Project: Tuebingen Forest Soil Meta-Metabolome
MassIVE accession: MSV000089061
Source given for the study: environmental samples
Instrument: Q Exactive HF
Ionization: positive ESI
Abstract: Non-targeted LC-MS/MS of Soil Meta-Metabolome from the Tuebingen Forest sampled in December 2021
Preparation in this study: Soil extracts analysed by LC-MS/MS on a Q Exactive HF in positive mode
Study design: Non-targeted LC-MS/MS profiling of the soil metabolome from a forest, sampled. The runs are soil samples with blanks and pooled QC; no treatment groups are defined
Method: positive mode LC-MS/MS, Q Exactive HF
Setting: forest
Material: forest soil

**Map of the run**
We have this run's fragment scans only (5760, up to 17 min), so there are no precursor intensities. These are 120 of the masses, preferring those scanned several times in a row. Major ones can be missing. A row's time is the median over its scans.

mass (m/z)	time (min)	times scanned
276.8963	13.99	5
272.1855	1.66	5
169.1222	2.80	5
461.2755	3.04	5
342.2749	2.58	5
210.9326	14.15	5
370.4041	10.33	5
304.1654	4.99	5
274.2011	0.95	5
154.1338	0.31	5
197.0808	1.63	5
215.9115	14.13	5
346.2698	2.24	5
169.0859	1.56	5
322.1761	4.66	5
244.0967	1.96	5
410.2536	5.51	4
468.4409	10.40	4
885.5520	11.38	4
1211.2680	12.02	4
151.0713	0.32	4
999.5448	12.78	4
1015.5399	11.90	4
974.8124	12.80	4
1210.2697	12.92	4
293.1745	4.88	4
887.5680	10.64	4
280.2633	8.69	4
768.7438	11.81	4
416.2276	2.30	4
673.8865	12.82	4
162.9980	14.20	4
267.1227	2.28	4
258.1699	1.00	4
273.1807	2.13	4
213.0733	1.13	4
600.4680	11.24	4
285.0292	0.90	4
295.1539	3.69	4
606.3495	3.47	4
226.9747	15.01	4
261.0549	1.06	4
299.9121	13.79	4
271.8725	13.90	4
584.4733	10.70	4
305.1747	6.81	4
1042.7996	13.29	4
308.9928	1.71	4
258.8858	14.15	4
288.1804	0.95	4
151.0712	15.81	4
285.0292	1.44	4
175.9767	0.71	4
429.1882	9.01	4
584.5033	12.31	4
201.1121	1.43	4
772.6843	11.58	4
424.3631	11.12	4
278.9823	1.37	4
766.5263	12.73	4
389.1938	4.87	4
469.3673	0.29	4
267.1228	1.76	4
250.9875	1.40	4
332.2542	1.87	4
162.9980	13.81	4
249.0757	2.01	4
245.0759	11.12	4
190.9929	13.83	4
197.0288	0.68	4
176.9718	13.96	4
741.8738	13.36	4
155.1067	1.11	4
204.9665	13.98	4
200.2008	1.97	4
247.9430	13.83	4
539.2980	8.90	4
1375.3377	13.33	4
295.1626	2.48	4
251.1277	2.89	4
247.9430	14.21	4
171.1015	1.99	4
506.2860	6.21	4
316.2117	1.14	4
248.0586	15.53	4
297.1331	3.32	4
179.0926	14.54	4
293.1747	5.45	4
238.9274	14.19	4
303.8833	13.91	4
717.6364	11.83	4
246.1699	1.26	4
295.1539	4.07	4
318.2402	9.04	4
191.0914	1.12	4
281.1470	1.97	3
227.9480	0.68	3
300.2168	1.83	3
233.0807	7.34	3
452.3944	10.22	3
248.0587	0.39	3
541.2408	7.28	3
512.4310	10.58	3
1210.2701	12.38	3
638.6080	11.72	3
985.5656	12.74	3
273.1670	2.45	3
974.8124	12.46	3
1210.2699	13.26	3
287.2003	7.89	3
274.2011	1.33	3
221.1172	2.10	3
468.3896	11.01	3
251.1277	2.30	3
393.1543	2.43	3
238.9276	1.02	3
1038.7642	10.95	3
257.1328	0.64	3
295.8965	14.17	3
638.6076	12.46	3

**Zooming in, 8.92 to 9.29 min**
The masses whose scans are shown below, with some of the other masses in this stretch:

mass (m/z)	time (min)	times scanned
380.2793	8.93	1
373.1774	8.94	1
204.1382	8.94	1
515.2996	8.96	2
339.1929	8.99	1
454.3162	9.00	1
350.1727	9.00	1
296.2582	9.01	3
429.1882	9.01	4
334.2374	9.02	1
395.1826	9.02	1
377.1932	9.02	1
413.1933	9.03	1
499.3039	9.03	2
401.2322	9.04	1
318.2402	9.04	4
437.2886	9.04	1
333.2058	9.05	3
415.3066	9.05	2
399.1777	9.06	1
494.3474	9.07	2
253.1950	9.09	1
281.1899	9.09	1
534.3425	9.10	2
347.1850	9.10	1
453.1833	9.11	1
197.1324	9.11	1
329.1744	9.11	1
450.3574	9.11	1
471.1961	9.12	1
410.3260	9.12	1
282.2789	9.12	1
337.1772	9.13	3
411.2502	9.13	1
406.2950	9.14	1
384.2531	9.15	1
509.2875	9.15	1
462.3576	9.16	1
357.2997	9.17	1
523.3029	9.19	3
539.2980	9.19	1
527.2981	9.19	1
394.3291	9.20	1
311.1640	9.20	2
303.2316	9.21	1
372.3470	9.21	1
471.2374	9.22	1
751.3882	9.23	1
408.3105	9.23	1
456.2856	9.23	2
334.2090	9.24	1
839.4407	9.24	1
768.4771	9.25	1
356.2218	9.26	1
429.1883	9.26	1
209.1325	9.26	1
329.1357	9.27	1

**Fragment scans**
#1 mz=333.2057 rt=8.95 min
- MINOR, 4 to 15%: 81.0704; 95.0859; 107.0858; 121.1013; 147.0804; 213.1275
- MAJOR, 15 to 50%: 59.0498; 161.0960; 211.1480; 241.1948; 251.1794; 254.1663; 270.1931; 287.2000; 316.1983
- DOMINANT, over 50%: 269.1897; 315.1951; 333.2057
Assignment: C20H29O4+; most likely C20H28O4 as [M+H]+. No structure assigned. Estimated probability 0.98.
Assigned peaks:
m/z 59.0498 C3H7O+
m/z 81.0704 C6H9+
m/z 95.0859 C7H11+
m/z 107.0858 C8H11+
m/z 161.0960 C11H13O+
m/z 211.1480 C16H19+
m/z 213.1275 C15H17O+
m/z 241.1948 C18H25+ (C2H4O4 lost)
m/z 251.1794 C19H23+
m/z 254.1663 C18H22O+•
m/z 269.1897 C19H25O+ (CH2O2 + H2O lost)
m/z 333.2057 C20H29O4+ precursor
Ranked candidates for C20H28O4 [M+H]+:
CC(C)(O)c1cc(O)c2c(c1)CCC1C(C)(C(=O)O)CCCC21C, p=8%
CC(C)(O)c1ccc2c(c1)C(O)CC1C(C)(C(=O)O)CCCC21C, p=8%
C=C1C(=O)C23CCC4C(C)(C(=O)O)CCCC4(C)C2CCC1(O)C3, p=3%
something else, p=81%

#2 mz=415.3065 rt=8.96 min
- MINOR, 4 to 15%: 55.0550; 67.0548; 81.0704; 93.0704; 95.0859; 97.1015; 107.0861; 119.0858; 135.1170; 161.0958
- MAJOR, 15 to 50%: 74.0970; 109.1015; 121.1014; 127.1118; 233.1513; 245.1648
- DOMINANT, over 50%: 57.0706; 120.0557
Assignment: Fragments with one fitting formula: 135.1170 C10H15+, 127.1118 C8H15O+, 120.0557 C6H6N3+, 119.0858 C9H11+, 109.1015 C8H13+, 107.0861 C8H11+, 97.1015 C7H13+, 95.0859 C7H11+, 93.0704 C7H9+, 81.0704 C6H9+, 74.0970 C4H12N+, 67.0548 C5H7+.

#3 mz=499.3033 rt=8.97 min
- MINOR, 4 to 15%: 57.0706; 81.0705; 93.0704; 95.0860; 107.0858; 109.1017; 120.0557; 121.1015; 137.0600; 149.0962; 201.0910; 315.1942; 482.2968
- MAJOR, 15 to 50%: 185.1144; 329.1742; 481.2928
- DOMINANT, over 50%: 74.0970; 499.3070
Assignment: Best ion formula, uncertain: C30H43O6+. This scan alone may not settle the call.

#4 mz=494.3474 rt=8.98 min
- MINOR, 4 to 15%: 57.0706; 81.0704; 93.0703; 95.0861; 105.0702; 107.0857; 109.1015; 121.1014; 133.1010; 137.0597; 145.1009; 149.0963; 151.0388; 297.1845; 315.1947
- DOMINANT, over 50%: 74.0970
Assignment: Ion formula C28H48NO6+; adduct and structure open. Estimated probability 0.98.
Assigned peaks:
m/z 57.0706 C4H9+
m/z 81.0704 C6H9+
m/z 93.0703 C7H9+
m/z 95.0861 C7H11+
m/z 105.0702 C8H9+
m/z 107.0857 C8H11+
m/z 109.1015 C8H13+
m/z 137.0597 C8H9O2+
m/z 151.0388 C8H7O3+

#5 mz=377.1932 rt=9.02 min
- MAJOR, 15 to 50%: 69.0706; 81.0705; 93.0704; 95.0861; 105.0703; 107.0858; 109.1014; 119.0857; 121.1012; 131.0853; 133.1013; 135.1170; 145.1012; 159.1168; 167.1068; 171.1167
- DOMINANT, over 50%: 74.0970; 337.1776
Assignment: Best ion formula, uncertain: C19H30NaO6+. Another ion of the same compound would help confirm this. Estimated probability 0.76.
Assigned peaks:
m/z 69.0706 C5H9+
m/z 81.0705 C6H9+
m/z 93.0704 C7H9+
m/z 95.0861 C7H11+
m/z 105.0703 C8H9+
m/z 107.0858 C8H11+
m/z 109.1014 C8H13+
m/z 119.0857 C9H11+
m/z 135.1170 C10H15+
m/z 167.1068 C10H15O2+
m/z 171.1167 C13H15+

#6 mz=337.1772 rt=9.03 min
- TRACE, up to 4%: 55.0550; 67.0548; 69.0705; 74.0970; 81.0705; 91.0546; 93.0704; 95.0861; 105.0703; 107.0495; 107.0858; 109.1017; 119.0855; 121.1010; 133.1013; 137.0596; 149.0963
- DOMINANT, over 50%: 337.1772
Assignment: C20H26NaO3+; most likely C20H26O3 as [M+Na]+. No structure assigned. Estimated probability 0.95.
Assigned peaks:
m/z 55.0550 C4H7+
m/z 67.0548 C5H7+
m/z 69.0705 C5H9+
m/z 81.0705 C6H9+
m/z 91.0546 C7H7+
m/z 93.0704 C7H9+
m/z 95.0861 C7H11+
m/z 105.0703 C8H9+
m/z 107.0495 C7H7O+
m/z 107.0858 C8H11+
m/z 109.1017 C8H13+
m/z 119.0855 C9H11+
m/z 137.0596 C8H9O2+
m/z 337.1772 C20H26NaO3+ precursor

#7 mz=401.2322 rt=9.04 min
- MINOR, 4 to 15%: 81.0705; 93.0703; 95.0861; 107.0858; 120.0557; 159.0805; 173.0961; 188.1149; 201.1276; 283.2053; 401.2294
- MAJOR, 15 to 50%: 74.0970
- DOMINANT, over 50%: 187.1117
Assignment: Tentatively Abiesadine q, CC(C)c1ccc2c(c1)C(=O)CC1C(C)(COC(=O)CCC(=O)O)CCCC21C or a related isomer (C24H32O5, [M+H]+). Estimated probability 0.52. Class: Prenol lipids.
Assigned peaks:
m/z 81.0705 C6H9+
m/z 93.0703 C7H9+
m/z 95.0861 C7H11+
m/z 107.0858 C8H11+
m/z 159.0805 C11H11O+
m/z 173.0961 C12H13O+
m/z 187.1117 C13H15O+
m/z 201.1276 C14H17O+
m/z 283.2053 C20H27O+
m/z 401.2294 C24H33O5+ precursor
Ranked candidates for C24H32O5 [M+H]+:
Abiesadine q, CC(C)c1ccc2c(c1)C(=O)CC1C(C)(COC(=O)CCC(=O)O)CCCC21C, p=42%
COC(=O)CC(=O)OCC1(C)CCCC2(C)c3ccc(C(C)C)cc3C(=O)CC12 (in silico), p=4%
something else, p=54%

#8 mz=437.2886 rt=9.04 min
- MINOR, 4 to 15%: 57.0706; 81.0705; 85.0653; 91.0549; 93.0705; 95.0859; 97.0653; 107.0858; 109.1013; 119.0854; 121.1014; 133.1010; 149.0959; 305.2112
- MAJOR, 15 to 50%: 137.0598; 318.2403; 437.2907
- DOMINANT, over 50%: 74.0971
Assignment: Fragments with one fitting formula: 119.0854 C9H11+, 109.1013 C8H13+, 107.0858 C8H11+, 97.0653 C6H9O+, 95.0859 C7H11+, 93.0705 C7H9+, 91.0549 C7H7+, 85.0653 C5H9O+, 81.0705 C6H9+, 74.0971 C4H12N+.

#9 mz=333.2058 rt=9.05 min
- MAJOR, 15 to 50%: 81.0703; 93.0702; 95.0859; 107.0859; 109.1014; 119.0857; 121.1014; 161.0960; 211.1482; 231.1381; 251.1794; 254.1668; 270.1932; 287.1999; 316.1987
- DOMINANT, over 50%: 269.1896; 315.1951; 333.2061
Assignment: C20H29O4+; most likely C20H28O4 as [M+H]+. No structure assigned. Estimated probability 0.92.
Assigned peaks:
m/z 81.0703 C6H9+
m/z 93.0702 C7H9+
m/z 95.0859 C7H11+
m/z 107.0859 C8H11+
m/z 109.1014 C8H13+
m/z 119.0857 C9H11+
m/z 161.0960 C11H13O+
m/z 211.1482 C16H19+
m/z 231.1381 C15H19O2+
m/z 251.1794 C19H23+
m/z 254.1668 C18H22O+•
m/z 269.1896 C19H25O+ (CH2O2 + H2O lost)
m/z 333.2061 C20H29O4+ precursor

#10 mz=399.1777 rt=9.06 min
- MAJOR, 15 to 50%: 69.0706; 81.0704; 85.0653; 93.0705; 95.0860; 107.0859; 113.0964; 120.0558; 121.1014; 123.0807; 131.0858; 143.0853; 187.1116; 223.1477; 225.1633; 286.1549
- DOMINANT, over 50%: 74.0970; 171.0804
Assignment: Best ion formula, uncertain: C21H28NaO6+. Estimated probability 0.57.
Assigned peaks:
m/z 69.0706 C5H9+
m/z 81.0704 C6H9+
m/z 85.0653 C5H9O+
m/z 93.0705 C7H9+
m/z 95.0860 C7H11+
m/z 107.0859 C8H11+
m/z 113.0964 C7H13O+
m/z 143.0853 C11H11+
m/z 171.0804 C12H11O+
m/z 187.1116 C13H15O+
m/z 223.1477 C17H19+
m/z 286.1549 C16H23NaO3+•

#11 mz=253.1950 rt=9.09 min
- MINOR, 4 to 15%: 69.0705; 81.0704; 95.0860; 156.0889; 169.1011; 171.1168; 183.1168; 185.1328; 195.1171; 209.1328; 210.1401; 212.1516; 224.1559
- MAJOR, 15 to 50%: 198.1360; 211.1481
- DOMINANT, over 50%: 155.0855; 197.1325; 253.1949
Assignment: Ion formula C19H25+; adduct and structure open. Estimated probability 1.00.
Assigned peaks:
m/z 69.0705 C5H9+
m/z 81.0704 C6H9+
m/z 95.0860 C7H11+
m/z 155.0855 C12H11+ (C7H14 lost)
m/z 169.1011 C13H13+ (C6H12 lost)
m/z 171.1168 C13H15+ (C6H10 lost)
m/z 183.1168 C14H15+ (C5H10 lost)
m/z 185.1328 C14H17+ (C5H8 lost)
m/z 195.1171 C15H15+ (C4H10 lost)
m/z 197.1325 C15H17+ (C4H8 lost)
m/z 209.1328 C16H17+ (C3H8 lost)
m/z 211.1481 C16H19+ (C3H6 lost)
m/z 253.1949 C19H25+ precursor

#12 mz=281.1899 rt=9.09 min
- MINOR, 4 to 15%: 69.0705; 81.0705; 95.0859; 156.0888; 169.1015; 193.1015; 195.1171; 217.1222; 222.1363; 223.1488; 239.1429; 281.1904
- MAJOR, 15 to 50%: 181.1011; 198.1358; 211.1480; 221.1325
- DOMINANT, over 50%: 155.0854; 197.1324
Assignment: Ion formula C20H25O+; adduct and structure open. Estimated probability 1.00. Class: Prenol lipids.
Assigned peaks:
m/z 69.0705 C5H9+
m/z 81.0705 C6H9+
m/z 95.0859 C7H11+
m/z 155.0854 C12H11+
m/z 169.1015 C13H13+
m/z 181.1011 C14H13+
m/z 193.1015 C15H13+ (C5H12O lost)
m/z 195.1171 C15H15+ (C5H10O lost)
m/z 197.1324 C15H17+ (C5H8O lost)
m/z 211.1480 C16H19+ (C4H6O lost)
m/z 221.1325 C17H17+ (C3H8O lost)
m/z 223.1488 C17H19+ (C3H6O lost)
m/z 239.1429 C17H19O+ (C3H6 lost)
m/z 281.1904 C20H25O+ precursor

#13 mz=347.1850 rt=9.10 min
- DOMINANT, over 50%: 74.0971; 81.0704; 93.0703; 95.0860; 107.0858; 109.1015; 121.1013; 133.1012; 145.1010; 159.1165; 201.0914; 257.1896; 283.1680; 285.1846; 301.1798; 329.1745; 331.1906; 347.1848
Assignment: Ion formula C20H27O5+; adduct and structure open. Estimated probability 1.00.
Assigned peaks:
m/z 81.0704 C6H9+
m/z 93.0703 C7H9+
m/z 95.0860 C7H11+
m/z 107.0858 C8H11+
m/z 109.1015 C8H13+
m/z 201.0914 C13H13O2+
m/z 257.1896 C18H25O+ (C2H2O4 lost)
m/z 285.1846 C19H25O2+ (CH2O3 lost)
m/z 301.1798 C19H25O3+ (CH2O2 lost)
m/z 329.1745 C20H25O4+ (H2O lost)
m/z 347.1848 C20H27O5+ precursor

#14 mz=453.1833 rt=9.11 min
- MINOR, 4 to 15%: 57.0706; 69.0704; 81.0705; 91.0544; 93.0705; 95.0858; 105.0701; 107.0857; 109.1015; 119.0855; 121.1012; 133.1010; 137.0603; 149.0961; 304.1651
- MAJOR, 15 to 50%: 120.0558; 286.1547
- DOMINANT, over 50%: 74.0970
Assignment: Fragments with one fitting formula: 137.0603 C8H9O2+, 120.0558 C6H6N3+, 119.0855 C9H11+, 109.1015 C8H13+, 107.0857 C8H11+, 105.0701 C8H9+, 95.0858 C7H11+, 93.0705 C7H9+, 91.0544 C7H7+, 81.0705 C6H9+, 74.0970 C4H12N+, 69.0704 C5H9+.

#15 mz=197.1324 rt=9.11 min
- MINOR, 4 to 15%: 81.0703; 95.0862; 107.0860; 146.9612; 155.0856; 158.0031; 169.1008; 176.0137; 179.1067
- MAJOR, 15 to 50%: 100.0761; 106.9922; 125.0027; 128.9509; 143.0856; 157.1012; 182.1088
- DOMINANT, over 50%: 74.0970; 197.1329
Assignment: Ion formula C15H17+; adduct and structure open. This scan alone may not settle the call.

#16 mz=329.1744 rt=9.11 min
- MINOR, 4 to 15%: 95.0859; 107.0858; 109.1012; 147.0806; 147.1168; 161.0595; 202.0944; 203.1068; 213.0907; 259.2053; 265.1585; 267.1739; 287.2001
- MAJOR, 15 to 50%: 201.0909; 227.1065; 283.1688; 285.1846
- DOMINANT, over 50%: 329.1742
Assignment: C20H25O4+; most likely C20H24O4 as [M+H]+. No structure assigned. Estimated probability 0.81.
Assigned peaks:
m/z 95.0859 C7H11+
m/z 107.0858 C8H11+
m/z 109.1012 C8H13+
m/z 147.1168 C11H15+
m/z 161.0595 C10H9O2+
m/z 201.0909 C13H13O2+
m/z 203.1068 C13H15O2+
m/z 213.0907 C14H13O2+
m/z 227.1065 C15H15O2+
m/z 265.1585 C19H21O+ (CH2O2 + H2O lost)
m/z 285.1846 C19H25O2+ (CO2 lost)
m/z 329.1742 C20H25O4+ precursor

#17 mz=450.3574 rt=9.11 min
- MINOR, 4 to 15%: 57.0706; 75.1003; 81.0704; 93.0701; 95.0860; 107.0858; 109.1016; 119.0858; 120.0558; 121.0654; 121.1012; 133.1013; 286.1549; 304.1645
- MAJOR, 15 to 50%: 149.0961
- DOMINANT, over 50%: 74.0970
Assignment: Ion formula C27H48NO4+; adduct and structure open. Estimated probability 0.94.
Assigned peaks:
m/z 57.0706 C4H9+
m/z 81.0704 C6H9+
m/z 93.0701 C7H9+
m/z 95.0860 C7H11+
m/z 107.0858 C8H11+
m/z 109.1016 C8H13+
m/z 119.0858 C9H11+
m/z 121.0654 C8H9O+

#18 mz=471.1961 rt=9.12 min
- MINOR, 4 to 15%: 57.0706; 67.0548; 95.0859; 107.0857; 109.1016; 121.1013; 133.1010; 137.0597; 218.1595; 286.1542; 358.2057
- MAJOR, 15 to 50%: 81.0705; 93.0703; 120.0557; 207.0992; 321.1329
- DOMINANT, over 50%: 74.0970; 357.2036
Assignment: Fragments with one fitting formula: 120.0557 C6H6N3+, 109.1016 C8H13+, 107.0857 C8H11+, 95.0859 C7H11+, 93.0703 C7H9+, 81.0705 C6H9+, 74.0970 C4H12N+, 67.0548 C5H7+.

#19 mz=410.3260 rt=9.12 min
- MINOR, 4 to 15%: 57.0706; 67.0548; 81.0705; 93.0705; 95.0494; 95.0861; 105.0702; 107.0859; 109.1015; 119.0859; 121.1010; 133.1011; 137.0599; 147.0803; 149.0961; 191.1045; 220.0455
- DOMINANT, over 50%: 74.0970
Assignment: Ion formula C24H44NO4+; adduct and structure open. Estimated probability 0.97.
Assigned peaks:
m/z 57.0706 C4H9+
m/z 67.0548 C5H7+
m/z 81.0705 C6H9+
m/z 93.0705 C7H9+
m/z 95.0494 C6H7O+
m/z 95.0861 C7H11+
m/z 105.0702 C8H9+
m/z 107.0859 C8H11+
m/z 109.1015 C8H13+
m/z 119.0859 C9H11+
m/z 137.0599 C8H9O2+

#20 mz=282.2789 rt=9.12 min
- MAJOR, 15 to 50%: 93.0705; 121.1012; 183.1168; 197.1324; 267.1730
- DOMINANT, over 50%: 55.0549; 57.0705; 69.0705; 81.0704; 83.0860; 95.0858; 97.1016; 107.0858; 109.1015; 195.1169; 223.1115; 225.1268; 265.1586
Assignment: Ion formula C18H36NO+; adduct and structure open. Estimated probability 0.97.
Assigned peaks:
m/z 55.0549 C4H7+
m/z 57.0705 C4H9+
m/z 69.0705 C5H9+
m/z 81.0704 C6H9+
m/z 83.0860 C6H11+
m/z 93.0705 C7H9+
m/z 95.0858 C7H11+
m/z 97.1016 C7H13+
m/z 107.0858 C8H11+
m/z 109.1015 C8H13+

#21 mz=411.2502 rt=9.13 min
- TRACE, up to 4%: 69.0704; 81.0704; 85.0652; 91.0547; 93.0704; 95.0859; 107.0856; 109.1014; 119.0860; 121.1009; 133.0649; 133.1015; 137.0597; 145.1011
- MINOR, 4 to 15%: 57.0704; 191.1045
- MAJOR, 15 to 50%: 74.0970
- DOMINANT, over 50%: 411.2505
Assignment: Best ion formula, uncertain: C24H36NaO4+. Another ion of the same compound would help confirm this.

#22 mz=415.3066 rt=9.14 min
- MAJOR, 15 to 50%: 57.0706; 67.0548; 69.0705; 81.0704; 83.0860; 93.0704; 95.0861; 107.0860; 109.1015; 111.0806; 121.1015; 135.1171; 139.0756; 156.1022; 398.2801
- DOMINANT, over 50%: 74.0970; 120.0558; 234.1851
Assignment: Ion C24H39N4O2+; neutral C24H38N4O2, RDBE 8; structure open.
Assigned peaks:
m/z 57.0706 C4H9+
m/z 67.0548 C5H7+
m/z 69.0705 C5H9+
m/z 74.0970 C4H12N+
m/z 81.0704 C6H9+
m/z 83.0860 C6H11+
m/z 93.0704 C7H9+
m/z 95.0861 C7H11+
m/z 107.0860 C8H11+
m/z 109.1015 C8H13+
m/z 111.0806 C7H11O+
m/z 120.0558 C6H6N3+
m/z 135.1171 C10H15+
m/z 139.0756 C8H11O2+
m/z 156.1022 C8H14NO2+
m/z 234.1851 C15H24NO+
m/z 398.2801 C24H36N3O2+ (NH3 lost)

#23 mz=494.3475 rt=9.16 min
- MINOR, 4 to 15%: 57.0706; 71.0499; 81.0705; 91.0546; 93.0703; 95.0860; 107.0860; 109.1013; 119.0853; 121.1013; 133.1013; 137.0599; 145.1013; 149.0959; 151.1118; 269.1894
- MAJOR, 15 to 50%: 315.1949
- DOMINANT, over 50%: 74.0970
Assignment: Ion formula C28H48NO6+; adduct and structure open. Estimated probability 0.98.
Assigned peaks:
m/z 57.0706 C4H9+
m/z 71.0499 C4H7O+
m/z 81.0705 C6H9+
m/z 91.0546 C7H7+
m/z 93.0703 C7H9+
m/z 95.0860 C7H11+
m/z 107.0860 C8H11+
m/z 109.1013 C8H13+
m/z 119.0853 C9H11+
m/z 137.0599 C8H9O2+
m/z 151.1118 C10H15O+

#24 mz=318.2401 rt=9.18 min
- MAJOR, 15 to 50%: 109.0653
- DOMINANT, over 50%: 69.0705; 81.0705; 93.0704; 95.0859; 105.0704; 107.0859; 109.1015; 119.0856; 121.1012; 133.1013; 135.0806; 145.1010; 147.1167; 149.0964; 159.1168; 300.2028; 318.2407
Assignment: Ion formula C18H33NNaO2+; adduct and structure open. Another ion of the same compound would help confirm this. Estimated probability 0.98.
Assigned peaks:
m/z 69.0705 C5H9+
m/z 81.0705 C6H9+
m/z 93.0704 C7H9+
m/z 95.0859 C7H11+
m/z 105.0704 C8H9+
m/z 107.0859 C8H11+
m/z 109.0653 C7H9O+
m/z 109.1015 C8H13+
m/z 119.0856 C9H11+
m/z 147.1167 C11H15+
m/z 318.2407 C18H33NNaO2+ precursor

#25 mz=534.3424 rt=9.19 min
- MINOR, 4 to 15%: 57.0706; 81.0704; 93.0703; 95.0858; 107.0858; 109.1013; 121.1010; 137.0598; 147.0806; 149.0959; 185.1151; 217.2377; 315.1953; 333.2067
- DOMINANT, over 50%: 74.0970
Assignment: Best ion formula, uncertain: C30H48NO7+. Estimated probability 0.72.
Assigned peaks:
m/z 57.0706 C4H9+
m/z 81.0704 C6H9+
m/z 93.0703 C7H9+
m/z 95.0858 C7H11+
m/z 107.0858 C8H11+
m/z 109.1013 C8H13+
m/z 137.0598 C8H9O2+
m/z 315.1953 C20H27O3+
m/z 333.2067 C20H29O4+

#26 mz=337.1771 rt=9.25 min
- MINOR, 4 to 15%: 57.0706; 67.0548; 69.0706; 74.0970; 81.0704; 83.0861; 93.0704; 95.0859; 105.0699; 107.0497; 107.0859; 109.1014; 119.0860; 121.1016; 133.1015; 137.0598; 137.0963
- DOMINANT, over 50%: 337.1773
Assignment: C20H26NaO3+; most likely C20H26O3 as [M+Na]+. No structure assigned. Estimated probability 0.97.
Assigned peaks:
m/z 57.0706 C4H9+
m/z 67.0548 C5H7+
m/z 69.0706 C5H9+
m/z 81.0704 C6H9+
m/z 83.0861 C6H11+
m/z 93.0704 C7H9+
m/z 95.0859 C7H11+
m/z 105.0699 C8H9+
m/z 107.0497 C7H7O+
m/z 107.0859 C8H11+
m/z 109.1014 C8H13+
m/z 119.0860 C9H11+
m/z 137.0598 C8H9O2+
m/z 137.0963 C9H13O+
m/z 337.1773 C20H26NaO3+ precursor

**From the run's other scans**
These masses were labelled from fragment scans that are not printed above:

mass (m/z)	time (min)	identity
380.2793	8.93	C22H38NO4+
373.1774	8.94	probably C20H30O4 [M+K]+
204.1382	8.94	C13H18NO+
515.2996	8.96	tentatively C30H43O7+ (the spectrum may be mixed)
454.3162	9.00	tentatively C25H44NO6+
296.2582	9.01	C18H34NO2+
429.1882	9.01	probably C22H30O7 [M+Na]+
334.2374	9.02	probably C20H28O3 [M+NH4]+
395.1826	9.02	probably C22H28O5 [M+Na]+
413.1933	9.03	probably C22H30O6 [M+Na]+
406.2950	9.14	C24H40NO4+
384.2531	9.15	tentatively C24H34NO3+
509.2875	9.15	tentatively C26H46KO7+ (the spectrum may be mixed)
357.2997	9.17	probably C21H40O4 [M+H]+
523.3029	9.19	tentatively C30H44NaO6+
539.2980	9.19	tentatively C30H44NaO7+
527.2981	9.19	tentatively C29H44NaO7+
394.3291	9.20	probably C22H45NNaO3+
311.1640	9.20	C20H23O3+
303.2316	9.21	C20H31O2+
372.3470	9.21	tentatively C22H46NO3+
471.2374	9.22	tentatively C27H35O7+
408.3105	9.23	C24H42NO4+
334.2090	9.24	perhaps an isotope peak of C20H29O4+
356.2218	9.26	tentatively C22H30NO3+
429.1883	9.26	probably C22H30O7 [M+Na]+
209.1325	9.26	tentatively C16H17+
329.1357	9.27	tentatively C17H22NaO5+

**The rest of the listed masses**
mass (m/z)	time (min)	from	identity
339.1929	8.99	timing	probably [M+Na]+ of the molecule that gives 334.2374 (C20H28O3)
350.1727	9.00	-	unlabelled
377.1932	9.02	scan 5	tentatively C19H30NaO6+
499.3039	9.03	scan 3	tentatively C30H43O6+
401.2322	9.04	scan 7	tentatively Abiesadine q or an isomer, C24H32O5 [M+H]+
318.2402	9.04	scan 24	probably C18H33NNaO2+
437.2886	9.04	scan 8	unlabelled
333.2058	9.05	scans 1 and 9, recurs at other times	probably C20H28O4 [M+H]+ (perhaps background, or a peak's tail)
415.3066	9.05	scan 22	C24H39N4O2+
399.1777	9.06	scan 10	tentatively C21H28NaO6+
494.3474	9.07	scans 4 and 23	C28H48NO6+
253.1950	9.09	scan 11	C19H25+
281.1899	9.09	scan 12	C20H25O+
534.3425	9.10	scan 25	tentatively C30H48NO7+
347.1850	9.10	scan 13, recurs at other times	C20H27O5+ (perhaps background, or a peak's tail)
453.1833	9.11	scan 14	unlabelled
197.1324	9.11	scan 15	probably C15H17+
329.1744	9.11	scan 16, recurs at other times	probably C20H24O4 [M+H]+ (perhaps background, or a peak's tail)
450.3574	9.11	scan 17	C27H48NO4+
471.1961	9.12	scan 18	unlabelled
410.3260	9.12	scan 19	C24H44NO4+
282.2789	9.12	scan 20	C18H36NO+
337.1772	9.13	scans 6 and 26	probably C20H26O3 [M+Na]+
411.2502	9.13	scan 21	tentatively C24H36NaO4+
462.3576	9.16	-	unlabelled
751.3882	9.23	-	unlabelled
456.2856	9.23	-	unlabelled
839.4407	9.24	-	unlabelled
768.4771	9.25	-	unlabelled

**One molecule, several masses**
- At 9.02 min, 2 masses probably come from one molecule, C20H28O3: 334.2374 [M+NH4]+ and 339.1929 [M+Na]+.